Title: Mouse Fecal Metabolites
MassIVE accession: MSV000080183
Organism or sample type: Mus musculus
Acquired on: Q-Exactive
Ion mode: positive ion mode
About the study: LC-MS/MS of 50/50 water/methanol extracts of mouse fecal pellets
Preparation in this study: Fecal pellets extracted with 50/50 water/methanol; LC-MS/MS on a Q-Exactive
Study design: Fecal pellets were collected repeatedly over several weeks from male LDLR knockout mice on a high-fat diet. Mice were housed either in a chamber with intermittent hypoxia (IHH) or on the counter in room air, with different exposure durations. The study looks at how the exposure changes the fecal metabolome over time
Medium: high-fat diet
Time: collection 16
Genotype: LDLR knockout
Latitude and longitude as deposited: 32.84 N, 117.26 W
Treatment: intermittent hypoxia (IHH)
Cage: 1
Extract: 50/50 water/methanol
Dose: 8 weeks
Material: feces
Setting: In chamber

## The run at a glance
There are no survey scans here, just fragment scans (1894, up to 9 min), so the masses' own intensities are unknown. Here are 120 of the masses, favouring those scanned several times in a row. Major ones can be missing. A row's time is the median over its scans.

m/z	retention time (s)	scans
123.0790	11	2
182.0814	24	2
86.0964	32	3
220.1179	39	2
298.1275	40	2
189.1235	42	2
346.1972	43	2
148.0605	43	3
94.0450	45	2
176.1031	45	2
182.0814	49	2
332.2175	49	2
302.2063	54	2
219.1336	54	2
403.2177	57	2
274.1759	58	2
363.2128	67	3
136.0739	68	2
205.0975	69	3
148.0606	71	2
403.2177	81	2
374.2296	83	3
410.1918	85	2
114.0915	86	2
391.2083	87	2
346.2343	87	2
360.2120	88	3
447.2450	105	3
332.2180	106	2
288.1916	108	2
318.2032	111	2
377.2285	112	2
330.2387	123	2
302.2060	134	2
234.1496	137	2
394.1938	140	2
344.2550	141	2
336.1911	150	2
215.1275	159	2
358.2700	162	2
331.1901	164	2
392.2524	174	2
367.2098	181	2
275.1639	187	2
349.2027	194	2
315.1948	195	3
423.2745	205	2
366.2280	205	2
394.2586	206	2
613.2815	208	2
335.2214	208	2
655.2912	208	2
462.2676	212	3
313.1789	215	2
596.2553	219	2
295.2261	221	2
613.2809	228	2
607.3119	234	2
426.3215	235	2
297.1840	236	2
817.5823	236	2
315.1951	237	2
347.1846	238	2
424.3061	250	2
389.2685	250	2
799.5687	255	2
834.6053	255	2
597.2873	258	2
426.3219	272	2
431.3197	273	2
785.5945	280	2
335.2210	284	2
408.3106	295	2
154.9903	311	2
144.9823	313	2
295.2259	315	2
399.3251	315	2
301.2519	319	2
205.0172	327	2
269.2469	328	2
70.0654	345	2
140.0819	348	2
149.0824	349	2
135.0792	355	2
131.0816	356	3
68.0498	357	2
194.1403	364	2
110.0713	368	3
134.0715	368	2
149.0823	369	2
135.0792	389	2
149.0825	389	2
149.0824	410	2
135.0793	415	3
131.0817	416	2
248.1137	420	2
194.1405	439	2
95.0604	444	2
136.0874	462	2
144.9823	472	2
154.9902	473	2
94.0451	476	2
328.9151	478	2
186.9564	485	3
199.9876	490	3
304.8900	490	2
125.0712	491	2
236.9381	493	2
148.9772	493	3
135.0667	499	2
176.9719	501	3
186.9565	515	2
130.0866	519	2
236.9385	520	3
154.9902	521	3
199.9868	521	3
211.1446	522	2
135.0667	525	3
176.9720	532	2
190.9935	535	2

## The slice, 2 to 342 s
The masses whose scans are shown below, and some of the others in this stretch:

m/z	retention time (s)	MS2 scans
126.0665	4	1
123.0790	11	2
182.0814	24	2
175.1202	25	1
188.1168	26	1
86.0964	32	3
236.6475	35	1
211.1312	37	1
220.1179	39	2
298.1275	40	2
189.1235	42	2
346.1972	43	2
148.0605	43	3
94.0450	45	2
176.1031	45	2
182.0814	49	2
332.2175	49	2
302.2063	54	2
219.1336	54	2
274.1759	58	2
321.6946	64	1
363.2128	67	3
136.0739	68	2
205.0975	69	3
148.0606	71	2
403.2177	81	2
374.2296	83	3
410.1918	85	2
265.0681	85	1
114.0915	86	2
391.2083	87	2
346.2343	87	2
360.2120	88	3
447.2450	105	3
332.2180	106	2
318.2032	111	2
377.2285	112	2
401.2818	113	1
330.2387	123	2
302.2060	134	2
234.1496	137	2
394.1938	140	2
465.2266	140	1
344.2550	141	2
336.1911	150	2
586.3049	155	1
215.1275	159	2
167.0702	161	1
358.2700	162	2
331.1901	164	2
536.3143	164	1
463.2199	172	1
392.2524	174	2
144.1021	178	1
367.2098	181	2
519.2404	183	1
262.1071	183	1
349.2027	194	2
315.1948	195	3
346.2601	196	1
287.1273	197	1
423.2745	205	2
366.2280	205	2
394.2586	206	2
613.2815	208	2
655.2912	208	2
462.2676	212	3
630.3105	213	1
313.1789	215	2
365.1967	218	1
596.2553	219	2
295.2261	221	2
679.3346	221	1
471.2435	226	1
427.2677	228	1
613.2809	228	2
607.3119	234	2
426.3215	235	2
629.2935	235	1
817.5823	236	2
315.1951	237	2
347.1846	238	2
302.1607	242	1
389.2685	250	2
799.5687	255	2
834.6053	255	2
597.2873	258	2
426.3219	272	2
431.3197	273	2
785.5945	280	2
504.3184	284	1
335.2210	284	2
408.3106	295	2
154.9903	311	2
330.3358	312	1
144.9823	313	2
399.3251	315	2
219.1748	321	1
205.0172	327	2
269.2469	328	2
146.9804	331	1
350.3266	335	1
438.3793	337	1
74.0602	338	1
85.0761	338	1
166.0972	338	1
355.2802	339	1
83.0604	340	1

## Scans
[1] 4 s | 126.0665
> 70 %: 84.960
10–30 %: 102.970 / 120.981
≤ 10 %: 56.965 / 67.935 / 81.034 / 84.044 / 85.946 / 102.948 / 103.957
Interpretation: C5H8N3O+; most likely C5H7N3O as [M+H]+. No structure assigned. Much of the strong signal is not assigned to this ion.

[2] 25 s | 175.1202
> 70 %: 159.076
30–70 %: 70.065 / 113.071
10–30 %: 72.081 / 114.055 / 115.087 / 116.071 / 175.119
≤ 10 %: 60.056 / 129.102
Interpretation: [M+H]+ of C6H14N4O2, probably Arginine, NC(N)=NCCCC(N)C(=O)O. (p = 0.88).
Structure candidates for C6H14N4O2 [M+H]+, most likely first: Arginine, NC(N)=NCCCC(N)C(=O)O 88%; other 12%
Assigned peaks: 70.065 C4H8N+; 72.081 C4H10N+; 113.071 C5H9N2O+ (CH6N2O lost); 114.055 C5H8NO2+ (CH7N3 lost); 115.087 C5H11N2O+ (CH4N2O lost); 116.071 C5H10NO2+ (piece *CCCC(N)C(=O)O); 175.119 C6H15N4O2+ precursor

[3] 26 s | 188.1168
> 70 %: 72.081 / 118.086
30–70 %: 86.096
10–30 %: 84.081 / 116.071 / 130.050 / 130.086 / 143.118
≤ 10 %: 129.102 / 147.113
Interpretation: Fragments with one fitting formula: 147.113 C6H15N2O2+, 130.050 C5H8NO3+, 118.086 C5H12NO2+, 116.071 C5H10NO2+, 86.096 C5H12N+, 84.081 C5H10N+, 72.081 C4H10N+. Possible markers: 86.096 (leucine or isoleucine immonium), 84.081 (lysine or pipecolate immonium).

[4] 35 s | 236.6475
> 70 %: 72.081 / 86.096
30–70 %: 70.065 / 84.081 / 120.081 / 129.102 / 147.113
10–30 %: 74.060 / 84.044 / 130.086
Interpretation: Unassigned.

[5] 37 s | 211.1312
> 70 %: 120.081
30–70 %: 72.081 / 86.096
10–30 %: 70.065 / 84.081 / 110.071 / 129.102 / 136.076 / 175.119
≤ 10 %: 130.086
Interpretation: Fragments with one fitting formula: 86.096 C5H12N+, 72.081 C4H10N+. Possible markers: 86.096 (leucine or isoleucine immonium).

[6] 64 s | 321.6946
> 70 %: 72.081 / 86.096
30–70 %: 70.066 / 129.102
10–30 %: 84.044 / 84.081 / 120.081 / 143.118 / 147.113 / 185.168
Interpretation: Fragments with one fitting formula: 120.081 C8H10N+, 86.096 C5H12N+, 84.081 C5H10N+, 84.044 C4H6NO+, 72.081 C4H10N+, 70.066 C4H8N+. Possible markers: 120.081 (phenylalanine immonium), 86.096 (leucine or isoleucine immonium), 84.081 (lysine or pipecolate immonium).

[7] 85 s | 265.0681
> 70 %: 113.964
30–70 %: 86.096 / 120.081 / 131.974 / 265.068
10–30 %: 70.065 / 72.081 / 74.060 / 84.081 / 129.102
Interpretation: Fragments with one fitting formula: 86.096 C5H12N+, 84.081 C5H10N+, 74.060 C3H8NO+, 72.081 C4H10N+, 70.065 C4H8N+. Possible markers: 86.096 (leucine or isoleucine immonium), 84.081 (lysine or pipecolate immonium), 70.065 (proline immonium). Formula candidates: C9H17N2O3S2+, score 0.13.

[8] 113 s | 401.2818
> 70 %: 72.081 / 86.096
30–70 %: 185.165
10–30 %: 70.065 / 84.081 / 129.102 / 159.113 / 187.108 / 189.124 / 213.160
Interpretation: Fragments with one fitting formula: 86.096 C5H12N+, 84.081 C5H10N+, 72.081 C4H10N+, 70.065 C4H8N+. Possible markers: 86.096 (leucine or isoleucine immonium), 70.065 (proline immonium). Formula candidates: C21H41N2O3S+, score 0.11; C24H37N2O3+, score 0.08.

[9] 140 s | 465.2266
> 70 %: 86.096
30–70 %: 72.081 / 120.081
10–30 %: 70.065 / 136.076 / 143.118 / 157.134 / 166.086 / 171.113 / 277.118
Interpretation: Fragments with one fitting formula: 120.081 C8H10N+, 86.096 C5H12N+, 72.081 C4H10N+, 70.065 C4H8N+. Possible markers: 120.081 (phenylalanine immonium), 86.096 (leucine or isoleucine immonium), 70.065 (proline immonium).

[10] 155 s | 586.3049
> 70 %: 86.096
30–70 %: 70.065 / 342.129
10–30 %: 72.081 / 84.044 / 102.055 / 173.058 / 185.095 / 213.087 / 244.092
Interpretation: Tentatively CCC(C)C(NC(=O)C(CC(=O)O)NC(=O)C(NC(=O)C1CCCN1C(=O)C(N)CCC(=O)O)C(C)CC)C(=O)O or a related isomer (C26H43N5O10, [M+H]+). (p = 0.52). Class: Polypeptides.
Assigned peaks: 70.065 C4H8N+; 72.081 C4H10N+; 84.044 C4H6NO+; 86.096 C5H12N+; 102.055 C4H8NO2+; 173.058 C9H7N3O+•; 213.087 C9H13N2O4+; 244.092 C9H14N3O5+; 342.129 C14H20N3O7+

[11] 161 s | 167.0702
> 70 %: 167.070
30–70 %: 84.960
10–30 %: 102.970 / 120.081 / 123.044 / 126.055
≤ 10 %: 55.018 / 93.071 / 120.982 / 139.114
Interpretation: Precursor loses C2H2O3 to 93.071. Fragments with one fitting formula: 93.071 C7H9+, 55.018 C3H3O+.

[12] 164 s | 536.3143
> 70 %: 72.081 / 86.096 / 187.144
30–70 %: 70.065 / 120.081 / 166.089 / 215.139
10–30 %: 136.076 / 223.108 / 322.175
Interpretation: Fragments with one fitting formula: 120.081 C8H10N+, 86.096 C5H12N+, 72.081 C4H10N+, 70.065 C4H8N+. Possible markers: 120.081 (phenylalanine immonium), 86.096 (leucine or isoleucine immonium), 70.065 (proline immonium). Formula candidates: C28H46N3O5S+, score 0.09.

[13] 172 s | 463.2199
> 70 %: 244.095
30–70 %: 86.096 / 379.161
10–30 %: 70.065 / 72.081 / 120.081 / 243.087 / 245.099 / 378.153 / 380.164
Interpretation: Fragments with one fitting formula: 120.081 C8H10N+, 86.096 C5H12N+, 72.081 C4H10N+, 70.065 C4H8N+. Possible markers: 86.096 (leucine or isoleucine immonium), 70.065 (proline immonium).

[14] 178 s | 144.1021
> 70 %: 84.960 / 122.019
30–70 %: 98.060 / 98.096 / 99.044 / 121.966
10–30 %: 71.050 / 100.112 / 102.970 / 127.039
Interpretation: Ion formula C7H14NO2+; adduct and structure open. Much of the strong signal is not assigned to this ion.

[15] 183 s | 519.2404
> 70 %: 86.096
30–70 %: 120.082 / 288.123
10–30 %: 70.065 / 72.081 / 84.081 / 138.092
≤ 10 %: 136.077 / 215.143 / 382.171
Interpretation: Fragments with one fitting formula: 138.092 C8H12NO+, 86.096 C5H12N+, 84.081 C5H10N+, 72.081 C4H10N+, 70.065 C4H8N+. Possible markers: 86.096 (leucine or isoleucine immonium), 70.065 (proline immonium).

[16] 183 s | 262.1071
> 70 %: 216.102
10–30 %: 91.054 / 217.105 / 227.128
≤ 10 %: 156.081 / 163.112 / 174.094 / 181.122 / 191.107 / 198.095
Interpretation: C14H16NO4+; most likely C14H15NO4 as [M+H]+. No structure assigned. This scan alone may not settle the call. (p = 0.87).
Assigned peaks: 91.054 C7H7+; 156.081 C11H10N+; 163.112 C11H15O+ (C3HNO3 lost); 191.107 C12H15O2+ (C2HNO2 lost); 216.102 C13H14NO2+ (CH2O2 lost)

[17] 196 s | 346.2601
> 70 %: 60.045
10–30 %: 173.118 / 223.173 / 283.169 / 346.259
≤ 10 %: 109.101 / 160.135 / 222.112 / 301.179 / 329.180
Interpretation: Best ion formula, uncertain: C18H36NO5+. This scan alone may not settle the call. (p = 0.83).
Assigned peaks: 60.045 C2H6NO+; 109.101 C8H13+; 173.118 C9H17O3+; 346.259 C18H36NO5+ precursor

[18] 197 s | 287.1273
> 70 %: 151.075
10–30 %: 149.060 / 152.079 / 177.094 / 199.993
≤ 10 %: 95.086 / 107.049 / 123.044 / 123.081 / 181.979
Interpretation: Best ion formula, uncertain: C17H19O4+. This scan alone may not settle the call. (p = 0.81).
Structure candidates for C17H18O4 [M+H]+, most likely first: 3-(2,4-dimethoxyphenyl)chroman-7-ol, COc1ccc(C2COc3cc(O)ccc3C2)c(OC)c1 28%; COc1ccc(C2Oc3ccc(O)cc3C2C)cc1OC 6%; Tupichinol A, COc1ccc2c(c1C)OC(c1ccc(O)cc1)C(O)C2 3%; other 63%
Assigned peaks: 95.086 C7H11+; 107.049 C7H7O+; 123.044 C7H7O2+; 123.081 C8H11O+; 149.060 C9H9O2+; 151.075 C9H11O2+

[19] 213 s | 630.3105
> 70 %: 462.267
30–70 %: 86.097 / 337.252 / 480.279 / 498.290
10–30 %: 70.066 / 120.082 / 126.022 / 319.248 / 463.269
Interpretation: Best ion formula, uncertain: C26H52N3O10S2+. This ion alone may not settle the call. (p = 0.90).
Assigned peaks: 70.066 C4H8N+; 86.097 C5H12N+; 126.022 C2H8NO3S+; 462.267 C22H40NO9+; 498.290 C23H48NO6S2+

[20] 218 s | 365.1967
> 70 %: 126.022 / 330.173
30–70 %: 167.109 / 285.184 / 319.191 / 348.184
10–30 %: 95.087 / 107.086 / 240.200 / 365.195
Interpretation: Likely calcium adduct ion: CaC17H31N3O3+. (p = 0.51)

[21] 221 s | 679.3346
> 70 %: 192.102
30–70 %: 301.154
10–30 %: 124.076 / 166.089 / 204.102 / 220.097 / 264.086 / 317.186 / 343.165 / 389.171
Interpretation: Unassigned.

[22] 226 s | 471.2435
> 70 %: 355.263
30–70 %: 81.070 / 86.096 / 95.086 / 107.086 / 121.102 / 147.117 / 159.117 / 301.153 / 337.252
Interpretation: Fragments with one fitting formula: 159.117 C12H15+, 147.117 C11H15+, 121.102 C9H13+, 107.086 C8H11+, 95.086 C7H11+, 86.096 C5H12N+, 81.070 C6H9+. Possible markers: 86.096 (leucine or isoleucine immonium).

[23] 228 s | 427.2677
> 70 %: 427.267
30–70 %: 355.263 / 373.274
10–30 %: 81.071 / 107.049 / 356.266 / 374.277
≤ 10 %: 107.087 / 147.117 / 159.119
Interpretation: Fragments with one fitting formula: 147.117 C11H15+, 81.071 C6H9+.

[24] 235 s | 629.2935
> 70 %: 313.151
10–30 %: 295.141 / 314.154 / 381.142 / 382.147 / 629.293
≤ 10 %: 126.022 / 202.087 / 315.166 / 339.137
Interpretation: C33H42N4NaO7+; most likely C33H42N4O7 as [M+Na]+. No structure assigned. (p = 0.83). Class: Tetrapyrroles and derivatives.
Assigned peaks: 202.087 C12H12NO2+; 629.293 C33H42N4NaO7+ precursor

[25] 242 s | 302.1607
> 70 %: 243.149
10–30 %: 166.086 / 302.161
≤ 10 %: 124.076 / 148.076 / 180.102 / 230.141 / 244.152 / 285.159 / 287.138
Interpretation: No confident match or formula.

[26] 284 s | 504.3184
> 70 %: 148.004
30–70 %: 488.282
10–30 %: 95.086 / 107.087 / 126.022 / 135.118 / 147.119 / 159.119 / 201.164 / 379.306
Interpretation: Fragments with one fitting formula: 107.087 C8H11+, 95.086 C7H11+.

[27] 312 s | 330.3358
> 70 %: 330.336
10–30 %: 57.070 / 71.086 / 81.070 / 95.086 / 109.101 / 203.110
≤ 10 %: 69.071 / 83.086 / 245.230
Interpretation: Fragments with one fitting formula: 109.101 C8H13+, 95.086 C7H11+, 83.086 C6H11+, 81.070 C6H9+, 71.086 C5H11+, 69.071 C5H9+, 57.070 C4H9+.

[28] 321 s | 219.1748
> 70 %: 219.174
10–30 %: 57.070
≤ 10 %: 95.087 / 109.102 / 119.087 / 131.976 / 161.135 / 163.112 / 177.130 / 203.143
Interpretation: Tentatively 3,5-Di-tert-butyl-4-hydroxybenzyl alcohol, CC(C)(C)c1cc(CO)cc(C(C)(C)C)c1O (C15H24O2, [M+H-H2O]+). (p = 0.51).
Structure candidates, most likely first: 3,5-Di-tert-butyl-4-hydroxybenzyl alcohol, CC(C)(C)c1cc(CO)cc(C(C)(C)C)c1O as [M+H-H2O]+ 51%; C=C1C=C(C(C)(C)C)C(=O)C(C(C)(C)C)=C1 as [M+H]+ 5%; other 44%
Assigned peaks: 57.070 C4H9+; 95.087 C7H11+; 109.102 C8H13+; 163.112 C11H15O+ (C4H8 lost); 203.143 C14H19O+ (CH4 lost); 219.174 C15H23O+ precursor

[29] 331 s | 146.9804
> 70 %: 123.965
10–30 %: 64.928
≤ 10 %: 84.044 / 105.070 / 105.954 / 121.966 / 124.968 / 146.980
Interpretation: Likely magnesium adduct ion: MgC2H4N2O2Cl+. (p = 0.69)

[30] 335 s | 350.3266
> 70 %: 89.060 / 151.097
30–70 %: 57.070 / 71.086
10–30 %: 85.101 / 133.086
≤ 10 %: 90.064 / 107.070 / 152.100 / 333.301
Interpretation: Tentatively 2-[2-(2-tridecoxyethoxy)ethoxy]ethanol, CCCCCCCCCCCCCOCCOCCOCCO or a related isomer (C19H40O4, [M+NH4]+). (p = 0.58). Class: Organooxygen compounds.
Assigned peaks: 57.070 C4H9+; 71.086 C5H11+; 85.101 C6H13+; 107.070 C4H11O3+; 151.097 C6H15O4+; 333.301 C19H41O4+ (NH3 lost)

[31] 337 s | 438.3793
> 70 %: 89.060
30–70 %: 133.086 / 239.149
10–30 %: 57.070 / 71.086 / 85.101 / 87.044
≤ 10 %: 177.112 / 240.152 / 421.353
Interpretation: C23H52NO6+; most likely C23H48O6 as [M+NH4]+. No structure assigned. (p = 0.89).
Structure candidates for C23H48O6 [M+NH4]+, most likely first: 2-[2-[2-[2-(2-tridecoxyethoxy)ethoxy]ethoxy]ethoxy]ethanol, CCCCCCCCCCCCCOCCOCCOCCOCCOCCO 13%; CCCCCCCCCCCC(C)OCCOCCOCCOCCOCCO (in silico) 8%; CCCCCCCC(CCCCC)OCCOCCOCCOCCOCCO 3%; other 76%
Assigned peaks: 57.070 C4H9+; 71.086 C5H11+; 85.101 C6H13+; 87.044 C4H7O2+; 239.149 C10H23O6+; 421.353 C23H49O6+ (NH3 lost)

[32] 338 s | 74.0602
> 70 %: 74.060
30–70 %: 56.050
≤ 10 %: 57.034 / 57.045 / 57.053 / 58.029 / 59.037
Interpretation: C3H8NO+; most likely C3H7NO as [M+H]+. No structure assigned. (p = 0.96).
Structure candidates for C3H7NO [M+H]+, most likely first: Aminoacetone, CC(=O)CN 42%; Acetone oxime, CC(C)=NO 6%; N-Methylacetamide, CNC(C)=O 3%; 3-Aminopropanal, NCCC=O 3%; other 46%
Assigned peaks: 56.050 C3H6N+ (H2O lost); 57.034 C3H5O+ (NH3 lost); 58.029 C2H4NO+ (CH4 lost); 74.060 C3H8NO+ precursor

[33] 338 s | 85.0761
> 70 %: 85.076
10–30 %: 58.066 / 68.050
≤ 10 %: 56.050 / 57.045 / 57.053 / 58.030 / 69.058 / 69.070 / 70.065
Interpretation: C4H9N2+; most likely C4H8N2 as [M+H]+. No structure assigned. (p = 0.86).
Assigned peaks: 56.050 C3H6N+ (CH3N lost); 57.045 C2H5N2+ (C2H4 lost); 58.066 C3H8N+ (HCN lost); 68.050 C4H6N+ (NH3 lost); 85.076 C4H9N2+ precursor

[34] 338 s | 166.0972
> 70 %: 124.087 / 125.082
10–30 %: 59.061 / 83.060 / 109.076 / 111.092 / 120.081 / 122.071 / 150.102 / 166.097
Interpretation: C8H12N3O+; most likely C8H11N3O as [M+H]+. No structure assigned. This scan alone may not settle the call. (p = 0.84).
Structure candidates for C8H11N3O [M+H]+, most likely first: N-(2,5-dimethylpyrimidin-4-yl)acetamide, CC(=O)Nc1nc(C)ncc1C (in silico) 8%; CC(=O)Nc1cnc(C)nc1C (in silico) 4%; CC(=O)Nc1nc(C)cnc1C (in silico) 3%; other 85%
Assigned peaks: 59.061 C2H7N2+; 83.060 C4H7N2+ (C4H5NO lost); 109.076 C6H9N2+ (C2H3NO lost); 111.092 C6H11N2+ (C2HNO lost); 122.071 C6H8N3+ (C2H4O lost); 124.087 C6H10N3+ (C2H2O lost); 166.097 C8H12N3O+ precursor

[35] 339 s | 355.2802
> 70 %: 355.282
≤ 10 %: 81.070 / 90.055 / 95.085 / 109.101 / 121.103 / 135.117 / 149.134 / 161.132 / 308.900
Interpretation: Comes out with scan 30, and the two masses fit one molecule, C19H40O4, as [M+NH4]+ there and [M+Na]+ here. So this ion is probably C19H40NaO4+.

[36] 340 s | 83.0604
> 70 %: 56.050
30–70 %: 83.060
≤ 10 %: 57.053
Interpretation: C4H7N2+; most likely C4H6N2 as [M+H]+. No structure assigned. (p = 0.95).
Structure candidates for C4H6N2 [M+H]+, most likely first: Fomepizole, Cc1cn[nH]c1 39%; 4-methylimidazole, Cc1cnc[nH]1 9%; other 52%
Assigned peaks: 56.050 C3H6N+ (HCN lost); 83.060 C4H7N2+ precursor

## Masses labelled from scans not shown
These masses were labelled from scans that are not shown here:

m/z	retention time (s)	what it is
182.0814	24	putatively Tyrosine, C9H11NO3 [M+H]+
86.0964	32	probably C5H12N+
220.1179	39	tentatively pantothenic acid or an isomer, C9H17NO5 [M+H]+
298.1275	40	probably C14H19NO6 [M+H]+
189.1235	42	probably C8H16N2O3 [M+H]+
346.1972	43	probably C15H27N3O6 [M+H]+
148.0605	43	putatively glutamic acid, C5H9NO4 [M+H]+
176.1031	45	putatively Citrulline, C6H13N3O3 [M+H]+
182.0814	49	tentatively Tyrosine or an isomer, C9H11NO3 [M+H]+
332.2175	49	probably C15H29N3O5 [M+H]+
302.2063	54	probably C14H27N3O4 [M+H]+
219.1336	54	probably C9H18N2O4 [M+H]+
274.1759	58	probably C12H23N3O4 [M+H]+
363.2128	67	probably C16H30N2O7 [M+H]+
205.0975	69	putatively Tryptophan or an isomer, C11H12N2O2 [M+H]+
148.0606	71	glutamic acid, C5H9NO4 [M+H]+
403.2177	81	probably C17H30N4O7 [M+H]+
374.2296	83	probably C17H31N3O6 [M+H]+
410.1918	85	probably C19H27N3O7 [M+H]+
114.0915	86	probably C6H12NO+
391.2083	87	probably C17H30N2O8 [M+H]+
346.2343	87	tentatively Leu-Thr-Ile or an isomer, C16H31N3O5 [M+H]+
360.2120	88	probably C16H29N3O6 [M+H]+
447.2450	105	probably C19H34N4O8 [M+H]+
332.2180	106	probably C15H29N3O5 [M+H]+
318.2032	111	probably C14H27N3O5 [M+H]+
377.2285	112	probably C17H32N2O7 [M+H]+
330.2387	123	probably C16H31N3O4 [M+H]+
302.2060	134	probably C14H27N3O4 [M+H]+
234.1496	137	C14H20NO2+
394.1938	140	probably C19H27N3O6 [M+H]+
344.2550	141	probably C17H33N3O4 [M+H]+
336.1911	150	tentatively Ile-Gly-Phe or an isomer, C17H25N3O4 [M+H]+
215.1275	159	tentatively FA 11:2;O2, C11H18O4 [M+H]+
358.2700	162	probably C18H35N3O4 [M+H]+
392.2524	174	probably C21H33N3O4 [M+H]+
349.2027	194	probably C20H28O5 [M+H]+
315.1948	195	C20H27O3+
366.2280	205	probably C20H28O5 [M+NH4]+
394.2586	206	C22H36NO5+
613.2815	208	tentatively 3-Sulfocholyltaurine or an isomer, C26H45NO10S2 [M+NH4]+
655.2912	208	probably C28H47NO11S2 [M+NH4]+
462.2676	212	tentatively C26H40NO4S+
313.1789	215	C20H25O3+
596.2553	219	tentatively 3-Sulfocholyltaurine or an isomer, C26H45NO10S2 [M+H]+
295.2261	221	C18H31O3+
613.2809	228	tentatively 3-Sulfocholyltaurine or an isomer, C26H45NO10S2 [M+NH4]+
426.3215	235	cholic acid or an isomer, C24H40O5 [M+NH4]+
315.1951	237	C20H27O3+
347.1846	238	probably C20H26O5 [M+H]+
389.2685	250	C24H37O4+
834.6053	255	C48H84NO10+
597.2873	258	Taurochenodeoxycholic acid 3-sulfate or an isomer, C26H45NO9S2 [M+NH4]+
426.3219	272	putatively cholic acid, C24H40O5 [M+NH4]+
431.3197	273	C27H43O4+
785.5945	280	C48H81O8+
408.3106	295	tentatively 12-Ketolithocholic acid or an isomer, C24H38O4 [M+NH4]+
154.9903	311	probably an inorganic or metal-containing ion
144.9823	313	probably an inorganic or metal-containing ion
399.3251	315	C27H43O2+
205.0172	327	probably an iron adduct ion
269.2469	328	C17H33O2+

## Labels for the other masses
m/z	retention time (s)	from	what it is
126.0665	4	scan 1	probably C5H7N3O [M+H]+ (the spectrum may be mixed)
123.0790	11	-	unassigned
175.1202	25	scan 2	likely Arginine, C6H14N4O2 [M+H]+
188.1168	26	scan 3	unassigned
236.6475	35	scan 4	unassigned
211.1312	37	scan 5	unassigned
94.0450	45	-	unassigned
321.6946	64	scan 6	unassigned
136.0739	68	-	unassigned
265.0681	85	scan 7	unassigned
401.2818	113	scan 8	unassigned
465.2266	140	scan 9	unassigned
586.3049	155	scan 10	tentatively CCC(C)C(NC(=O)C(CC(=O)O)NC(=O)C(NC(=O)C1CCCN1C(=O)C(N)CCC(=O)O)C(C)CC)C(=O)O or an isomer, C26H43N5O10 [M+H]+
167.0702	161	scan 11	unassigned
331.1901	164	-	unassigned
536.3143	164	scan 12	unassigned
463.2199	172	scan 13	unassigned
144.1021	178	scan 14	probably C7H14NO2+ (the spectrum may be mixed)
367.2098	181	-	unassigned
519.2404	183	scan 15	unassigned
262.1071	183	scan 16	probably C14H15NO4 [M+H]+
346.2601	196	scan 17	tentatively C18H36NO5+
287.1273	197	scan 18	tentatively C17H19O4+
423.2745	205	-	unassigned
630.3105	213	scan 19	tentatively C26H52N3O10S2+
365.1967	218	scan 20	probably a calcium adduct ion
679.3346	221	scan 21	unassigned
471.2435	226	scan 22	unassigned
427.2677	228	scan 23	unassigned
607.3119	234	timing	probably [M+H]+ of the molecule that gives 629.2935 (C33H42N4O7)
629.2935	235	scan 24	probably C33H42N4O7 [M+Na]+
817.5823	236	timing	probably [2M+H]+ of the molecule that gives 426.3215 (cholic acid or an isomer)
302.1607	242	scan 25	unassigned
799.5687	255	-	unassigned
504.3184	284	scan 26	unassigned
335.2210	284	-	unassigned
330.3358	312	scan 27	unassigned
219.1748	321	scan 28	tentatively 3,5-Di-tert-butyl-4-hydroxybenzyl alcohol, C15H24O2 [M+H-H2O]+, usually a lab contaminant
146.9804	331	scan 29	probably a magnesium adduct ion
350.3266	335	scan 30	tentatively 2-[2-(2-tridecoxyethoxy)ethoxy]ethanol or an isomer, C19H40O4 [M+NH4]+, usually a lab contaminant
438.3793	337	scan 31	probably C23H48O6 [M+NH4]+
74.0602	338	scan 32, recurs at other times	probably C3H7NO [M+H]+ (perhaps background, or a peak's tail)
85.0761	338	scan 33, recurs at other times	probably C4H8N2 [M+H]+ (perhaps background, or a peak's tail)
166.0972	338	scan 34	probably C8H11N3O [M+H]+
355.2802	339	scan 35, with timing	probably [M+Na]+ of the molecule that gives 350.3266 (tentatively 2-[2-(2-tridecoxyethoxy)ethoxy]ethanol or an isomer), usually a lab contaminant
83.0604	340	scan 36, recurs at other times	probably C4H6N2 [M+H]+ (perhaps background, or a peak's tail)

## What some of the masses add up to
- At 235 s, 2 masses probably come from one molecule, cholic acid or an isomer (C24H40O5): 426.3215 [M+NH4]+ and 817.5823 [2M+H]+.
- At 235 s, 2 masses probably come from one molecule, C33H42N4O7: 629.2935 [M+Na]+ and 607.3119 [M+H]+.
- At 335 s, 2 masses probably come from one molecule, tentatively 2-[2-(2-tridecoxyethoxy)ethoxy]ethanol or an isomer (C19H40O4), usually a lab contaminant: 350.3266 [M+NH4]+ and 355.2802 [M+Na]+.